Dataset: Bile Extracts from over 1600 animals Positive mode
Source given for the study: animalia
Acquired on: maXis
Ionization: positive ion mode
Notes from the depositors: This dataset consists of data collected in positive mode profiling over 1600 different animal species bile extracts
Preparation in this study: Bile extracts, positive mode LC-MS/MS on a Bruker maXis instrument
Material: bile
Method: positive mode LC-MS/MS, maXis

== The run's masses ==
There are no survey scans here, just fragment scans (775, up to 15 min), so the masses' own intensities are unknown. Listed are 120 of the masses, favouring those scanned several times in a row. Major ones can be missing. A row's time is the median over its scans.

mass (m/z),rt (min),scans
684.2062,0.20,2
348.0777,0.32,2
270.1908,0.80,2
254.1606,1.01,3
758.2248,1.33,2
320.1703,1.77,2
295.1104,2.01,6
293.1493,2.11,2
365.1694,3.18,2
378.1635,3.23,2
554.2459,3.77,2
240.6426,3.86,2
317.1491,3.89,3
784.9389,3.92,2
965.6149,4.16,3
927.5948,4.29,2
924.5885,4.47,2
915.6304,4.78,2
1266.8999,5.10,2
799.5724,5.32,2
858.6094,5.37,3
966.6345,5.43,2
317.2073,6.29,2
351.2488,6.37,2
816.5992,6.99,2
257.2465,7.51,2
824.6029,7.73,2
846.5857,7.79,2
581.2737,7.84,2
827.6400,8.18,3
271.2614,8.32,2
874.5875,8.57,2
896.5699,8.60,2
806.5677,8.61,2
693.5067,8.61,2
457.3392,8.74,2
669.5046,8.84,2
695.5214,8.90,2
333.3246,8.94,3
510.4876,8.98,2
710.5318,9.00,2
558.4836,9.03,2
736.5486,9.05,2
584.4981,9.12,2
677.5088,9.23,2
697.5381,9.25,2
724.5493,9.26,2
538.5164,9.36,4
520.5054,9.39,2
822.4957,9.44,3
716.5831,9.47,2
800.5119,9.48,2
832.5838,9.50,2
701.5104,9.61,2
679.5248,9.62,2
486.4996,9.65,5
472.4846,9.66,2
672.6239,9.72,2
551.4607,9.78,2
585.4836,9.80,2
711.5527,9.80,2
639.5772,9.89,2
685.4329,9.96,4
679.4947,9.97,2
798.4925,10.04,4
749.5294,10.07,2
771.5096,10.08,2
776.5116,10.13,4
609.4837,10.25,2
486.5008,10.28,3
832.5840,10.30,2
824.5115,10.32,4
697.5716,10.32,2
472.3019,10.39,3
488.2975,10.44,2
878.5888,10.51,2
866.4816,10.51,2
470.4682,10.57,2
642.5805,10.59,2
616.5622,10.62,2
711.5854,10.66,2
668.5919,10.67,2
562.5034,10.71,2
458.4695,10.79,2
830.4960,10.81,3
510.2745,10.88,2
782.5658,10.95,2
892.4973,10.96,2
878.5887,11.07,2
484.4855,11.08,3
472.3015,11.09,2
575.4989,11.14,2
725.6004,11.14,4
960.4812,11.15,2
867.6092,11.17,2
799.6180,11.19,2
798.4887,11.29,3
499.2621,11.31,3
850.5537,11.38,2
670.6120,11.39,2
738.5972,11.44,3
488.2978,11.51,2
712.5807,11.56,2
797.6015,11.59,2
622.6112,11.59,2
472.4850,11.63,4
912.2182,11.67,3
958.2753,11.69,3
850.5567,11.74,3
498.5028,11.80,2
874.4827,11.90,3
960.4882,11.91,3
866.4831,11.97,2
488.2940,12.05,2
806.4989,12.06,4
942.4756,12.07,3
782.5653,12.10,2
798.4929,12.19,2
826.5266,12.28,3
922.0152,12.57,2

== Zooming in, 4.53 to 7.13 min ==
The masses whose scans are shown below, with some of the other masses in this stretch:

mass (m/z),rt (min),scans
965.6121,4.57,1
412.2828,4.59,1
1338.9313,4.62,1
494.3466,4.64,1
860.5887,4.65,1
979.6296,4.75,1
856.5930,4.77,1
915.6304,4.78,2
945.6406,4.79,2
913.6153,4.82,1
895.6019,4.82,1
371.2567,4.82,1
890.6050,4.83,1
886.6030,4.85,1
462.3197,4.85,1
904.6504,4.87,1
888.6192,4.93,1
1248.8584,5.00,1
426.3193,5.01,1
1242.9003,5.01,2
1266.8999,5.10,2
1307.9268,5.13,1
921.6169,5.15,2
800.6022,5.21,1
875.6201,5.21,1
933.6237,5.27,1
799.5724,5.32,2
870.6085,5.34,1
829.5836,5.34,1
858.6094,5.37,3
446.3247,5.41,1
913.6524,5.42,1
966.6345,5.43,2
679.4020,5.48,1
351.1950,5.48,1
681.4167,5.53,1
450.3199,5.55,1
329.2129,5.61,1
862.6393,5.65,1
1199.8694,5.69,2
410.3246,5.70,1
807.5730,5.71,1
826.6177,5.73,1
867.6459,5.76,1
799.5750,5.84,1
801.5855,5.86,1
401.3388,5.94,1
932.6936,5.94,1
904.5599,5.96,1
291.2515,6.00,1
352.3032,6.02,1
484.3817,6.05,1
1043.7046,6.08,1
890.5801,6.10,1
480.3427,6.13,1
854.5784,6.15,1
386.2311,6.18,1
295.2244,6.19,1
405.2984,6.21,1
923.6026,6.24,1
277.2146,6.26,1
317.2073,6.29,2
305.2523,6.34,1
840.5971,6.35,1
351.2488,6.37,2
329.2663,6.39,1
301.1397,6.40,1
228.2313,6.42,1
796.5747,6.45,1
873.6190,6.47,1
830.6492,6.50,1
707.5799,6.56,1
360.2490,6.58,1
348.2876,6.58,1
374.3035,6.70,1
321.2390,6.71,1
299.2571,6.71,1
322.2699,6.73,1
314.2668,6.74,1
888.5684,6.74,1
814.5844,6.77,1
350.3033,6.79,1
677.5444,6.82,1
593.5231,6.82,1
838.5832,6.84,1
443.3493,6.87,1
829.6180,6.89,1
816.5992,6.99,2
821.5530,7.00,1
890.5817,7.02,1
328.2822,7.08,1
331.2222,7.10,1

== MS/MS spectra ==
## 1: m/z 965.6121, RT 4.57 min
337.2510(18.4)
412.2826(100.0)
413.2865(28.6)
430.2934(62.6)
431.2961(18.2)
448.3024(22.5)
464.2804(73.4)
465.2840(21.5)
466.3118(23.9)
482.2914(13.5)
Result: Likely formula C27H46O5S ([2M+H]+, ion C54H93O10S2+). Likely class: Steroids and steroid derivatives. Another ion of the same compound would help confirm this.

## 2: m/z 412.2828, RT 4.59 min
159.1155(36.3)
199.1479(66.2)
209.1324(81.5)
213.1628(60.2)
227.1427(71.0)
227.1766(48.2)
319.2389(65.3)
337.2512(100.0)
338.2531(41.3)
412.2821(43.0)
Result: Likely formula C26H41NO5 ([M+H-2H2O]+, ion C26H38NO3+). Likely class: Steroids and steroid derivatives.
Assigned peaks: 159.1155 = C12H15+; 199.1479 = C15H19+; 209.1324 = C16H17+; 213.1628 = C16H21+; 227.1427 = C16H19O+; 227.1766 = C17H23+; 319.2389 = C24H31+ (C2H7NO3 lost); 337.2512 = C24H33O+ (C2H5NO2 lost); 412.2821 = C26H38NO3+ precursor

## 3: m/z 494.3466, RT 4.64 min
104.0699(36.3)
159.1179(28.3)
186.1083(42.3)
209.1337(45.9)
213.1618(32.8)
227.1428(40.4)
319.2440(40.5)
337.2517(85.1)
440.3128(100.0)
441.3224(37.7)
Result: [M+H]+ of C28H47NO6; a weak lead is CCOC(=O)CNC(=O)CCC(C)C1CCC2C3C(O)CC4CC(O)CCC4(C)C3CC(O)C12C or something close to it. Likely class: Steroids and steroid derivatives.
Possible structures for C28H47NO6 [M+H]+ (probability): CCOC(=O)CNC(=O)CCC(C)C1CCC2C3C(O)CC4CC(O)CCC4(C)C3CC(O)C12C, p=31%; none of these, p=69%
Assigned peaks: 104.0699 = C4H10NO2+; 159.1179 = C12H15+; 209.1337 = C16H17+; 213.1618 = C16H21+; 227.1428 = C16H19O+; 319.2440 = C17H35O5+; 440.3128 = C28H42NO3+ (3 H2O lost); 441.3224 = C25H45O6+ (C3H3N lost)

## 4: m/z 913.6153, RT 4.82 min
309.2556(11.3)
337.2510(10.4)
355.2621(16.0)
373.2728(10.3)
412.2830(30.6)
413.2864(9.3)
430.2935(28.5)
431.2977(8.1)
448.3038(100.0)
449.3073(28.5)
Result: Tentative composition C52H85N2O11+. This scan alone may not settle the call.
Possible structures for C52H84N2O11 [M+H]+ (probability): CC(CCC(=O)NCC(=O)OC1CCC2(C)C(C1)CC(O)C1C2CC(O)C2(C)C(C(C)CCC(=O)NCC(=O)O)CCC12)C1CCC2C3C(O)CC4CC(O)CCC4(C)C3CC(O)C12C, p=32%; none of these, p=68%
Assigned peaks: 412.2830 = C26H38NO3+; 430.2935 = C26H40NO4+

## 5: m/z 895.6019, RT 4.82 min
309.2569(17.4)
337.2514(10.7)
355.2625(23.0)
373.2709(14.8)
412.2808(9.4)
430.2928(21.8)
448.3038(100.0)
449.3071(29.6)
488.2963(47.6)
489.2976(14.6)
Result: Tentative composition C52H83N2O10+. Likely class: Steroids and steroid derivatives.
Assigned peaks: 309.2569 = C23H33+; 355.2625 = C24H35O2+; 430.2928 = C26H40NO4+; 448.3038 = C26H42NO5+

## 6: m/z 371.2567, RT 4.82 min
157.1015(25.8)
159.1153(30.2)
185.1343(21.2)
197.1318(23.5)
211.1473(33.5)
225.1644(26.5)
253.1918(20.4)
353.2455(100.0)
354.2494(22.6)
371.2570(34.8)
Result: The ion is C24H35O3+. Likely class: Steroids and steroid derivatives.
Assigned peaks: 157.1015 = C12H13+; 159.1153 = C12H15+; 197.1318 = C15H17+; 211.1473 = C16H19+; 225.1644 = C17H21+; 253.1918 = C19H25+; 353.2455 = C24H33O2+ (H2O lost); 371.2570 = C24H35O3+ precursor

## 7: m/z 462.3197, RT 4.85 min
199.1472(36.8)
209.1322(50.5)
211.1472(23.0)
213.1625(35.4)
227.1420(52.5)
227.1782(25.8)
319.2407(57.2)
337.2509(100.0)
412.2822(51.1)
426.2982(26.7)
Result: The ion is C27H44NO5+. Likely class: Steroids and steroid derivatives.
Assigned peaks: 199.1472 = C15H19+; 209.1322 = C16H17+; 211.1472 = C16H19+; 213.1625 = C16H21+; 227.1420 = C16H19O+; 227.1782 = C17H23+; 319.2407 = C24H31+; 337.2509 = C24H33O+; 412.2822 = C26H38NO3+; 426.2982 = C27H40NO3+ (2 H2O lost)

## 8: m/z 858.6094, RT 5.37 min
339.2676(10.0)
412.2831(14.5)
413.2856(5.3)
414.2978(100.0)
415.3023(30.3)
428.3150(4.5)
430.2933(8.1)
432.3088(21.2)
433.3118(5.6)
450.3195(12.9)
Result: Tentative composition C50H84NO10+. Another ion of the same compound would help confirm this.
Assigned peaks: 339.2676 = C24H35O+; 412.2831 = C26H38NO3+; 414.2978 = C26H40NO3+; 428.3150 = C27H42NO3+; 430.2933 = C26H40NO4+; 432.3088 = C26H42NO4+; 450.3195 = C26H44NO5+

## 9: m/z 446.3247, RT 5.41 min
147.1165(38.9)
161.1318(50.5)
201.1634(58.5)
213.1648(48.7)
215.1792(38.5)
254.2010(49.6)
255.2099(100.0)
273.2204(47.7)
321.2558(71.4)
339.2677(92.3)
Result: Likely Alanine conjugated chenodeoxycholic acid, CC(NC(=O)CCC(C)C1CCC2C3C(O)CC4CC(O)CCC4(C)C3CCC12C)C(=O)O or a close isomer (C27H45NO5, [M+H-H2O]+). Likely class: Steroids and steroid derivatives.
Assigned peaks: 147.1165 = C11H15+; 161.1318 = C12H17+; 201.1634 = C15H21+; 213.1648 = C16H21+; 215.1792 = C16H23+; 255.2099 = C19H27+; 273.2204 = C19H29O+; 321.2558 = C24H33+; 339.2677 = C24H35O+

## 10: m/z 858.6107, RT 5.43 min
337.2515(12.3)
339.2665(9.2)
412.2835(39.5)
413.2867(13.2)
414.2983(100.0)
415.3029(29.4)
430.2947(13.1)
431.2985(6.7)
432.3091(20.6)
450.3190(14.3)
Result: Tentative composition C50H84NO10+. Another ion of the same compound would help confirm this.
Assigned peaks: 337.2515 = C24H33O+; 339.2665 = C24H35O+; 412.2835 = C26H38NO3+; 414.2983 = C26H40NO3+; 430.2947 = C26H40NO4+; 431.2985 = C23H43O7+; 432.3091 = C26H42NO4+

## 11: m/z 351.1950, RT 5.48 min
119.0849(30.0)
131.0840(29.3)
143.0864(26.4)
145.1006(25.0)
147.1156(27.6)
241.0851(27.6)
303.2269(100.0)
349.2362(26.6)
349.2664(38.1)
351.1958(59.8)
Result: No annotation.

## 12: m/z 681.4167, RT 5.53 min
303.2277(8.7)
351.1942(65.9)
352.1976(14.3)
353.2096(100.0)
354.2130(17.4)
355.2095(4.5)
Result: Ranked ion formulas (unconfirmed): C35H62NaO11+, score 0.10.

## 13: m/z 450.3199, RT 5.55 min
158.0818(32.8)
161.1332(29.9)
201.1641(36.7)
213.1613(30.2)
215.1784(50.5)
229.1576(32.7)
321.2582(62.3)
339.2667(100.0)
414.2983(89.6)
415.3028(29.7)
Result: Likely Glycoursodeoxycholic acid, CC(CCC(=O)NCC(=O)O)C1CCC2C3C(O)CC4CC(O)CCC4(C)C3CCC12C (C26H43NO5, [M+H]+). Likely class: Steroids and steroid derivatives.
Possible structures for C26H43NO5 [M+H]+ (probability): Glycoursodeoxycholic acid, CC(CCC(=O)NCC(=O)O)C1CCC2C3C(O)CC4CC(O)CCC4(C)C3CCC12C, p=81%; glycodeoxycholic acid, CC(CCC(=O)NCC(=O)O)C1CCC2C3CCC4CC(O)CCC4(C)C3CC(O)C12C, p=3%; none of these, p=16%
Assigned peaks: 158.0818 = C7H12NO3+ from *C(C)CCC(=O)NCC(=O)O; 161.1332 = C12H17+; 201.1641 = C15H21+; 213.1613 = C16H21+; 215.1784 = C16H23+; 229.1576 = C16H21O+; 321.2582 = C24H33+; 339.2667 = C24H35O+; 414.2983 = C26H40NO3+ (2 H2O lost)

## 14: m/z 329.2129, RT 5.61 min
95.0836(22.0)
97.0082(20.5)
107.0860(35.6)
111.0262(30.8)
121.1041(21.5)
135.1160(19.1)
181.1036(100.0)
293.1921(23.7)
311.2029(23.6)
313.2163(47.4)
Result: Precursor loses H2O to 311.2029, 2 H2O to 293.1921. Low-mass fragments fit 107.0860 C8H11+.

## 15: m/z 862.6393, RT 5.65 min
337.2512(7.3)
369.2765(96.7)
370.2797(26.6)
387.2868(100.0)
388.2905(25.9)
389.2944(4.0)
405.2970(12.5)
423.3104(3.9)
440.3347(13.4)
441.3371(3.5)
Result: Tentative composition C50H88NO10+. Another ion of the same compound would help confirm this.
Assigned peaks: 337.2512 = C24H33O+; 369.2765 = C25H37O2+; 387.2868 = C25H39O3+; 405.2970 = C25H41O4+

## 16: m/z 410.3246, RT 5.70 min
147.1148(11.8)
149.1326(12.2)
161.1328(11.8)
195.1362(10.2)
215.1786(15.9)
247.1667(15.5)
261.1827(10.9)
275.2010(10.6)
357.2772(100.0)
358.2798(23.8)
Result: The ion is C24H44NO4+. Likely class: Steroids and steroid derivatives.
Possible structures for C24H40O4 [M+NH4]+ (probability): Deoxycholic acid, CC(CCC(=O)O)C1CCC2C3CCC4CC(O)CCC4(C)C3CC(O)C12C, p=7%; Isodeoxycholic acid, CC(CCC(=O)O)C1CCC2C3C(O)CC4CCCCC4(C)C3CC(O)C12C, p=4%; none of these, p=89%
Assigned peaks: 147.1148 = C11H15+; 149.1326 = C11H17+; 161.1328 = C12H17+; 195.1362 = C12H19O2+; 215.1786 = C16H23+; 357.2772 = C24H37O2+ (2 H2O + NH3 lost)

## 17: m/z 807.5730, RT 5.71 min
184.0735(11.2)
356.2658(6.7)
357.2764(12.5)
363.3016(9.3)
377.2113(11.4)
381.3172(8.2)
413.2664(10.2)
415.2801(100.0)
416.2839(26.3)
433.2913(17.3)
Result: Tentative composition C48H80NaO8+.
Assigned peaks: 381.3172 = C27H41O+

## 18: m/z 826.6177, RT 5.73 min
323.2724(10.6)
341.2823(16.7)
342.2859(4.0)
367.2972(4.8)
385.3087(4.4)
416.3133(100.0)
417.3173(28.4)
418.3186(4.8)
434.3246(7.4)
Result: Tentative composition C50H84NO8+. Another ion of the same compound would help confirm this.
Assigned peaks: 323.2724 = C24H35+; 341.2823 = C24H37O+; 367.2972 = C26H39O+; 385.3087 = C26H41O2+; 416.3133 = C26H42NO3+; 434.3246 = C26H44NO4+

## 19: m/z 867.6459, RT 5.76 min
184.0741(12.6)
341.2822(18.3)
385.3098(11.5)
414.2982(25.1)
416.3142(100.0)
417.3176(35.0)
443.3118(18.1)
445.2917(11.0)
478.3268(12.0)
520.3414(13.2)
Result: Tentative composition C52H87N2O8+.
Assigned peaks: 385.3098 = C26H41O2+; 414.2982 = C26H40NO3+; 416.3142 = C26H42NO3+; 478.3268 = C31H44NO3+; 520.3414 = C33H46NO4+

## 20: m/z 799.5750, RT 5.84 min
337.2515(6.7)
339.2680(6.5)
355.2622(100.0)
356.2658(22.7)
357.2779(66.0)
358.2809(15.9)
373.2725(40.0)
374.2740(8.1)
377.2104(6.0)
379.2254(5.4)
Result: Tentative composition C48H79O9+.
Assigned peaks: 337.2515 = C24H33O+; 339.2680 = C24H35O+; 355.2622 = C24H35O2+; 357.2779 = C24H37O2+; 373.2725 = C24H37O3+; 377.2104 = C25H29O3+; 379.2254 = C25H31O3+

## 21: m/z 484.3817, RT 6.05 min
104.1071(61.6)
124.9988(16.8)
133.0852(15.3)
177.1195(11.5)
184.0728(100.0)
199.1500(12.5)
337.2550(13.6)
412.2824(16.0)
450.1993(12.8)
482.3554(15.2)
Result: Low-mass fragments fit 104.1071 C5H14NO+. Possible markers: 104.1071 (choline).

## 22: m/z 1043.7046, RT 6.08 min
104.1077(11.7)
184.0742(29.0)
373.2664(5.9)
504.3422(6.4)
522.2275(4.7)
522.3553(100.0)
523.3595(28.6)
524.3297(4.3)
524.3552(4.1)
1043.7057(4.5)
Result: The ion is C52H105N2O14P2+. Much of the strong signal is not assigned to this ion.

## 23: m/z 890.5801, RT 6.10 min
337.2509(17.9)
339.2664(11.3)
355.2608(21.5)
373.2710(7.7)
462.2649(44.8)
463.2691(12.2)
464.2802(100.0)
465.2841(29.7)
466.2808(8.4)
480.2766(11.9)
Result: Likely formula C50H83NO10S ([M+H]+, ion C50H84NO10S+). Likely class: Steroids and steroid derivatives.
Possible structures for C50H83NO10S [M+H]+ (probability): CC(CCC(=O)NCCS(=O)(=O)O)C1CCC2C3C(O)CC4CC(OC(=O)CCC(C)C5CCC6C7C(O)CC8CC(O)CCC8(C)C7CC(O)C56C)CCC4(C)C3CCC12C, p=11%; CC(CCC(=O)NCCS(=O)(=O)O)C1CCC2C3CCC4CC(OC(=O)CCC(C)C5CCC6C7C(O)CC8CC(O)CCC8(C)C7CC(O)C56C)CCC4(C)C3CC(O)C12C (in silico), p=4%; none of these, p=85%
Assigned peaks: 339.2664 = C24H35O+; 355.2608 = C24H35O2+; 373.2710 = C24H37O3+

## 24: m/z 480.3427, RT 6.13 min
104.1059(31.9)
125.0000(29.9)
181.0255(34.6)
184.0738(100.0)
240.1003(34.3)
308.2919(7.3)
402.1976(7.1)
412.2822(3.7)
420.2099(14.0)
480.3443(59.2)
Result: Likely formula C24H50NO6P ([M+H]+, ion C24H51NO6P+). Likely class: Glycerophospholipids.
Assigned peaks: 104.1059 = C5H14NO+; 125.0000 = C2H6O4P+; 181.0255 = C5H10O5P+; 308.2919 = C20H38NO+; 480.3443 = C24H51NO6P+ precursor

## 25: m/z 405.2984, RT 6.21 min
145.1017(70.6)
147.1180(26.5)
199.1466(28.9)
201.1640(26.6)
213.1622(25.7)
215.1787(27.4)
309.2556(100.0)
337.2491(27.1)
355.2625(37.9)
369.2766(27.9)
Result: Neutral formula C25H40O4 ([M+H]+); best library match methyl (3alpha)-3-hydroxy-12-oxocholan-24-oate, SMILES COC(=O)CCC(C)C1CCC2C3CCC4CC(O)CCC4(C)C3CC(=O)C12C. Regioisomers cannot be ruled out by MS2. Class: Lipids and lipid-like molecules > Steroids and steroid derivatives.
Assigned peaks: 145.1017 = C11H13+; 147.1180 = C11H15+; 199.1466 = C15H19+; 201.1640 = C15H21+; 213.1622 = C16H21+; 215.1787 = C16H23+; 309.2556 = C23H33+; 337.2491 = C24H33O+; 355.2625 = C24H35O2+; 369.2766 = C25H37O2+ (2 H2O lost)

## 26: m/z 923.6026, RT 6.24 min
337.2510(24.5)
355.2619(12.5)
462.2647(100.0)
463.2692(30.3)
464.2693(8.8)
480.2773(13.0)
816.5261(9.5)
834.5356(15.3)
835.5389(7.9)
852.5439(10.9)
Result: Tentative composition C50H87N2O11S+. Another ion of the same compound would help confirm this.
Assigned peaks: 834.5356 = C50H76NO7S+; 852.5439 = C50H78NO8S+

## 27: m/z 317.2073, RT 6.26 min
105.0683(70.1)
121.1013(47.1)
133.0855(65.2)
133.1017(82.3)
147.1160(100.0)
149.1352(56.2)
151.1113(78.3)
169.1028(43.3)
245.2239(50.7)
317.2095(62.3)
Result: Low-mass fragments fit 121.1013 C9H13+.

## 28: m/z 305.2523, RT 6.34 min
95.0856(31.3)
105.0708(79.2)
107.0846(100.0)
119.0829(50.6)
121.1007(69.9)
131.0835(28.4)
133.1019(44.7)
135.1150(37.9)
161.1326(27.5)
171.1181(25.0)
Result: Ranked ion formulas (unconfirmed): C14H33N4O3+, score 0.10.

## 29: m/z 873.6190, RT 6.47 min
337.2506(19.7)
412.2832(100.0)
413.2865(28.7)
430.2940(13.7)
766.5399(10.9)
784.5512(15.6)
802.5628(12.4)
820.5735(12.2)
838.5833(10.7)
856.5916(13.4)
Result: [M+NH4]+ of C50H81NO10; a weak lead is CC(CCC(=O)OC1CCC2(C)C(C1)CC(O)C1C2CC(O)C2(C)C(C(C)CCC(=O)NCC(=O)O)CCC12)C1CCC2C3C(O)CC4CC(O)CCC4(C)C3CC(O)C12C or something close to it. Likely class: Steroids and steroid derivatives.
Possible structures for C50H81NO10 [M+NH4]+ (probability): CC(CCC(=O)OC1CCC2(C)C(C1)CC(O)C1C2CC(O)C2(C)C(C(C)CCC(=O)NCC(=O)O)CCC12)C1CCC2C3C(O)CC4CC(O)CCC4(C)C3CC(O)C12C, p=29%; CC(CCC(=O)NCC(=O)OC1CCC2(C)C(C1)CC(O)C1C2CC(O)C2(C)C(C(C)CCC(=O)O)CCC12)C1CCC2C3C(O)CC4CC(O)CCC4(C)C3CC(O)C12C, p=23%; none of these, p=48%
Assigned peaks: 412.2832 = C26H38NO3+; 430.2940 = C26H40NO4+; 766.5399 = C43H76NO10+; 784.5512 = C50H74NO6+; 802.5628 = C50H76NO7+; 820.5735 = C50H78NO8+ (2 H2O + NH3 lost); 838.5833 = C50H80NO9+ (H2O + NH3 lost); 856.5916 = C50H82NO10+ (NH3 lost)

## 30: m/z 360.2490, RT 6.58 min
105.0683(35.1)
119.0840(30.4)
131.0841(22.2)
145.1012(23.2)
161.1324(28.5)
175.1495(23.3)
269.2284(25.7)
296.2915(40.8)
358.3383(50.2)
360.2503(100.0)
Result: Tentative composition C22H34NO3+.
Assigned peaks: 105.0683 = C8H9+; 119.0840 = C9H11+; 131.0841 = C10H11+; 145.1012 = C11H13+; 161.1324 = C12H17+; 175.1495 = C13H19+; 269.2284 = C20H29+ (C2H5NO3 lost); 360.2503 = C22H34NO3+ precursor

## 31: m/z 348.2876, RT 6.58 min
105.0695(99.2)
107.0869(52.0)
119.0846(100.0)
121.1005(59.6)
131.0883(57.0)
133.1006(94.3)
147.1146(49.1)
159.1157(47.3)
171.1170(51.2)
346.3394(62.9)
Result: Tentative: NAE 20:4 (C22H37NO2, [M+H]+). The chain is known only by its carbons and double bonds. Compound class: N-acylethanolamine.
Assigned peaks: 105.0695 = C8H9+; 107.0869 = C8H11+; 119.0846 = C9H11+; 121.1005 = C9H13+; 133.1006 = C10H13+; 147.1146 = C11H15+; 159.1157 = C12H15+; 171.1170 = C13H15+

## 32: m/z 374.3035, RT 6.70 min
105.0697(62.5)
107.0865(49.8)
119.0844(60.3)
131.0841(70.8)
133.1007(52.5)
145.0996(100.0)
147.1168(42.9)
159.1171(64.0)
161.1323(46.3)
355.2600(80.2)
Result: Ranked ion formulas (unconfirmed): C24H40NO2+, score 0.73. Under C24H40NO2+: fragments: 161.1323 C12H17+, 159.1171 C12H15+, 147.1168 C11H15+, 145.0996 C11H13+, 133.1007 C10H13+, 131.0841 C10H11+, 119.0844 C9H11+, 107.0865 C8H11+, 105.0697 C8H9+.

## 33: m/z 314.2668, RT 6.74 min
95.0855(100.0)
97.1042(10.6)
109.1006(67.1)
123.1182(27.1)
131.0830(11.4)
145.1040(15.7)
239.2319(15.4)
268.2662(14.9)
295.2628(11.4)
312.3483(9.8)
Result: The ion is C18H36NO3+. Likely class: Carboxylic acids and derivatives.
Assigned peaks: 95.0855 = C7H11+; 109.1006 = C8H13+; 123.1182 = C9H15+

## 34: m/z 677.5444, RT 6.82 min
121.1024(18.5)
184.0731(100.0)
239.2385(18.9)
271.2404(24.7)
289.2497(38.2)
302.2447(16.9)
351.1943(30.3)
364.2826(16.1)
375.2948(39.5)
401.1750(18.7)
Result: Low-mass fragments fit 121.1024 C9H13+.

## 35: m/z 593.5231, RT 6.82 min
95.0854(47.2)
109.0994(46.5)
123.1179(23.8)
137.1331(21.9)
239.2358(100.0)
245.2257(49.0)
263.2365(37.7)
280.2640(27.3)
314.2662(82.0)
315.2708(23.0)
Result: Low-mass fragments fit 137.1331 C10H17+, 123.1179 C9H15+. Ranked ion formulas (unconfirmed): C36H69N2O4+, score 0.41.

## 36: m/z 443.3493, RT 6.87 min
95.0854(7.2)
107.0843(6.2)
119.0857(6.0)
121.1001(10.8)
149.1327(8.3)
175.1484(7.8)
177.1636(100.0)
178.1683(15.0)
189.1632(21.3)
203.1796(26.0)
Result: Likely formula C29H46O3 ([M+H]+, ion C29H47O3+). Likely class: Prenol lipids.
Assigned peaks: 95.0854 = C7H11+; 107.0843 = C8H11+; 119.0857 = C9H11+; 121.1001 = C9H13+; 149.1327 = C11H17+; 175.1484 = C13H19+; 177.1636 = C13H21+; 189.1632 = C14H21+; 203.1796 = C15H23+

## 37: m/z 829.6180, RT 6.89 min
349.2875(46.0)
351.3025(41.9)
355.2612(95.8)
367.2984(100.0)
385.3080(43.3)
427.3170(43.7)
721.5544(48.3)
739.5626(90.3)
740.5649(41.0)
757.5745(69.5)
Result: Unassigned.

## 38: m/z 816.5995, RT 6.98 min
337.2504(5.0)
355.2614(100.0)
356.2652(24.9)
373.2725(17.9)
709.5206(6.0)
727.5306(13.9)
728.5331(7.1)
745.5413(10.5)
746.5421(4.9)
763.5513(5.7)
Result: Likely formula C48H78O9 ([M+NH4]+, ion C48H82NO9+).
Possible structures for C48H78O9 [M+NH4]+ (probability): CC(CCC(=O)OC1CCC2(C)C(C1)CC(O)C1C2CC(O)C2(C)C(C(C)CCC(=O)O)CCC12)C1CCC2C3C(O)CC4CC(O)CCC4(C)C3CC(O)C12C, p=45%; CC(CCC(=O)OC(=O)CCC(C)C1CCC2C3C(O)CC4CC(O)CCC4(C)C3CC(O)C12C)C1CCC2C3C(O)CC4CC(O)CCC4(C)C3CC(O)C12C, p=9%; CC(CCC(=O)O)C1CCC2C3C(O)CC4CCCC(C5CC(O)CC6CC(O)C7C8CCC(C(C)CCC(=O)O)C8(C)C(O)CC7C65C)C4(C)C3CC(O)C12C, p=6%; none of these, p=40%
Assigned peaks: 337.2504 = C24H33O+; 355.2614 = C24H35O2+; 373.2725 = C24H37O3+; 709.5206 = C41H73O9+; 727.5306 = C48H71O5+; 745.5413 = C48H73O6+; 763.5513 = C48H75O7+ (2 H2O + NH3 lost)

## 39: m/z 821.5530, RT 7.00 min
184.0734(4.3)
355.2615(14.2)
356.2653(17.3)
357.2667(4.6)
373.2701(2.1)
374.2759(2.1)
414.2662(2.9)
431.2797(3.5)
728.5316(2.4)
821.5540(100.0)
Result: Elutes with scan 38, and together they fit one molecule, C48H78O9, as [M+NH4]+ there and [M+Na]+ here. So this ion is probably C48H78NaO9+.

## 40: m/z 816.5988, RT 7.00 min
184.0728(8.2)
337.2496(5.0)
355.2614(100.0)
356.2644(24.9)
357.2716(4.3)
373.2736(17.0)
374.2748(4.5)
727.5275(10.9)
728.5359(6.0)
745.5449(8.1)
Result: Likely formula C48H78O9 ([M+NH4]+, ion C48H82NO9+).
Possible structures for C48H78O9 [M+NH4]+ (probability): CC(CCC(=O)OC1CCC2(C)C(C1)CC(O)C1C2CC(O)C2(C)C(C(C)CCC(=O)O)CCC12)C1CCC2C3C(O)CC4CC(O)CCC4(C)C3CC(O)C12C, p=45%; CC(CCC(=O)OC(=O)CCC(C)C1CCC2C3C(O)CC4CC(O)CCC4(C)C3CC(O)C12C)C1CCC2C3C(O)CC4CC(O)CCC4(C)C3CC(O)C12C, p=9%; CC(CCC(=O)O)C1CCC2C3C(O)CC4CCCC(C5CC(O)CC6CC(O)C7C8CCC(C(C)CCC(=O)O)C8(C)C(O)CC7C65C)C4(C)C3CC(O)C12C, p=6%; none of these, p=40%
Assigned peaks: 337.2496 = C24H33O+; 355.2614 = C24H35O2+; 373.2736 = C24H37O3+; 727.5275 = C48H71O5+

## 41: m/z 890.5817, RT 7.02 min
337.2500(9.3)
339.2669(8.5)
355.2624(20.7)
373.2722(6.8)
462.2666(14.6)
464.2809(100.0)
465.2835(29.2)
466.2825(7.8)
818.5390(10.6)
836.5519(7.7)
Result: Likely formula C50H83NO10S ([M+H]+, ion C50H84NO10S+). Likely class: Steroids and steroid derivatives.
Possible structures for C50H83NO10S [M+H]+ (probability): CC(CCC(=O)NCCS(=O)(=O)O)C1CCC2C3C(O)CC4CC(OC(=O)CCC(C)C5CCC6C7C(O)CC8CC(O)CCC8(C)C7CC(O)C56C)CCC4(C)C3CCC12C, p=11%; CC(CCC(=O)NCCS(=O)(=O)O)C1CCC2C3CCC4CC(OC(=O)CCC(C)C5CCC6C7C(O)CC8CC(O)CCC8(C)C7CC(O)C56C)CCC4(C)C3CC(O)C12C (in silico), p=4%; none of these, p=85%
Assigned peaks: 337.2500 = C24H33O+; 818.5390 = C50H76NO6S+; 836.5519 = C50H78NO7S+ (3 H2O lost)

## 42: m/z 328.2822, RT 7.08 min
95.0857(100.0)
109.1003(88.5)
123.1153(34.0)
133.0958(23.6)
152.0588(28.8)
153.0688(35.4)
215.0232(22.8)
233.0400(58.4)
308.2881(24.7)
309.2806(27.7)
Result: Tentative composition C19H38NO3+.

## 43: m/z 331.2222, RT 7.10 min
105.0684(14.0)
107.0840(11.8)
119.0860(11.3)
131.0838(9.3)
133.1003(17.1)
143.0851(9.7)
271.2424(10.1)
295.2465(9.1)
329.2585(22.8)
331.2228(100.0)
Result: The ion is C19H32NaO3+. Likely class: Fatty Acyls. Another ion of the same compound would help confirm this.
Assigned peaks: 119.0860 = C9H11+; 133.1003 = C10H13+; 143.0851 = C11H11+; 331.2228 = C19H32NaO3+ precursor

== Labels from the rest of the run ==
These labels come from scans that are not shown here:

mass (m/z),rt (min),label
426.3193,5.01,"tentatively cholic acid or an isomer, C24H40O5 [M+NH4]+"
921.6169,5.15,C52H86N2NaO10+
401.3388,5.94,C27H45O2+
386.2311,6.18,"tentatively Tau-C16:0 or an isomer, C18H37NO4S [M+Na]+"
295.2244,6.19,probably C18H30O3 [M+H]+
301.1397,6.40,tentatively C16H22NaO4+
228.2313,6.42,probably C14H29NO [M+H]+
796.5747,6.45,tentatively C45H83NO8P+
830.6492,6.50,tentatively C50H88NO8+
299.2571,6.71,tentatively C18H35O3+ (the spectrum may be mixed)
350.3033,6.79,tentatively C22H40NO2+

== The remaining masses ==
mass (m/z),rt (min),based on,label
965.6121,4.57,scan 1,probably C27H46O5S [2M+H]+
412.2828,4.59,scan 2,probably C26H41NO5 [M+H-2H2O]+
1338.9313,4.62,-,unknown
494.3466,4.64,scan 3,"tentatively CCOC(=O)CNC(=O)CCC(C)C1CCC2C3C(O)CC4CC(O)CCC4(C)C3CC(O)C12C or an isomer, C28H47NO6 [M+H]+"
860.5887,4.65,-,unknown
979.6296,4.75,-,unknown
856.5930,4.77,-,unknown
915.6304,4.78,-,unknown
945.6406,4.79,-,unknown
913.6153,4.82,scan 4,tentatively C52H85N2O11+
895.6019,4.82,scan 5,tentatively C52H83N2O10+
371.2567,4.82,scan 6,C24H35O3+
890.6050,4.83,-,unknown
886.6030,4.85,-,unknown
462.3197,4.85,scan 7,C27H44NO5+
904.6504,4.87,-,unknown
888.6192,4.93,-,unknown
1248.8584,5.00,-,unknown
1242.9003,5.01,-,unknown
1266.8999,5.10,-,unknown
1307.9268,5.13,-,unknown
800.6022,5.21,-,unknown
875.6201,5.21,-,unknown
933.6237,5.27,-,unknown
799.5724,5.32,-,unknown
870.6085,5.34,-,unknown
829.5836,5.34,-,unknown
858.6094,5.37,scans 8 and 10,tentatively C50H84NO10+
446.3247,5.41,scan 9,"likely Alanine conjugated chenodeoxycholic acid or an isomer, C27H45NO5 [M+H-H2O]+"
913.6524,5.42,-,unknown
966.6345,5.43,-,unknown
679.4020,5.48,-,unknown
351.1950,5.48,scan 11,unknown
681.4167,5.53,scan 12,unknown
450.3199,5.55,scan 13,"likely Glycoursodeoxycholic acid, C26H43NO5 [M+H]+"
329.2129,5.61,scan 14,unknown
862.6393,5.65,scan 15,tentatively C50H88NO10+
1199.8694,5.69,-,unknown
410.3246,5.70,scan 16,C24H44NO4+
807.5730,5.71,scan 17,tentatively C48H80NaO8+
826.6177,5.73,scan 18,tentatively C50H84NO8+
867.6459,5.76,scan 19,tentatively C52H87N2O8+
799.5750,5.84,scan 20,tentatively C48H79O9+
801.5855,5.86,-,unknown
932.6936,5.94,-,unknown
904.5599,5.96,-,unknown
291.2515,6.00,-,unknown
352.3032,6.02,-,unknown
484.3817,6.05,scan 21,unknown
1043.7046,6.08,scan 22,probably C52H105N2O14P2+ (the spectrum may be mixed)
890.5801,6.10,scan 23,probably C50H83NO10S [M+H]+
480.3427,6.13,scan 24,probably C24H50NO6P [M+H]+
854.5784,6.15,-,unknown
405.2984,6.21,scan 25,"putatively methyl (3alpha)-3-hydroxy-12-oxocholan-24-oate, C25H40O4 [M+H]+"
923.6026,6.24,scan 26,tentatively C50H87N2O11S+
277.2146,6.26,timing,probably [M+H-H2O]+ of the molecule that gives 295.2244 (C18H30O3)
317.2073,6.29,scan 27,unknown
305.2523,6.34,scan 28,unknown
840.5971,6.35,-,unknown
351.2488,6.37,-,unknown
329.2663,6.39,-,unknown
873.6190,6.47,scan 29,"tentatively CC(CCC(=O)OC1CCC2(C)C(C1)CC(O)C1C2CC(O)C2(C)C(C(C)CCC(=O)NCC(=O)O)CCC12)C1CCC2C3C(O)CC4CC(O)CCC4(C)C3CC(O)C12C or an isomer, C50H81NO10 [M+NH4]+"
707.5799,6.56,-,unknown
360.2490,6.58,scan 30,tentatively C22H34NO3+
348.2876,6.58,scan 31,"tentatively NAE 20:4 or an isomer, C22H37NO2 [M+H]+"
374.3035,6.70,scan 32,unknown
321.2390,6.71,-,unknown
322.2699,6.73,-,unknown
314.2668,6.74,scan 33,C18H36NO3+
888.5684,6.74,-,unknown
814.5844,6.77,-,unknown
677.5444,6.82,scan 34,unknown
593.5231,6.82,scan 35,unknown
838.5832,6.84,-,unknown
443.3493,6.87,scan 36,probably C29H46O3 [M+H]+
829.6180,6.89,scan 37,unknown
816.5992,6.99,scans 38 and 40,probably C48H78O9 [M+NH4]+
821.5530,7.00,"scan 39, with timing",probably [M+Na]+ of the molecule that gives 816.5992 (C48H78O9)
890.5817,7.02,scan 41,probably C50H83NO10S [M+H]+
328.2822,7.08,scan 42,tentatively C19H38NO3+
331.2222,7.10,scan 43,probably C19H32NaO3+

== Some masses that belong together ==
- At 6.19 min, 2 masses probably come from one molecule, C18H30O3: 295.2244 [M+H]+ and 277.2146 [M+H-H2O]+.
- At 6.99 min, 2 masses probably come from one molecule, C48H78O9: 816.5992 [M+NH4]+ and 821.5530 [M+Na]+.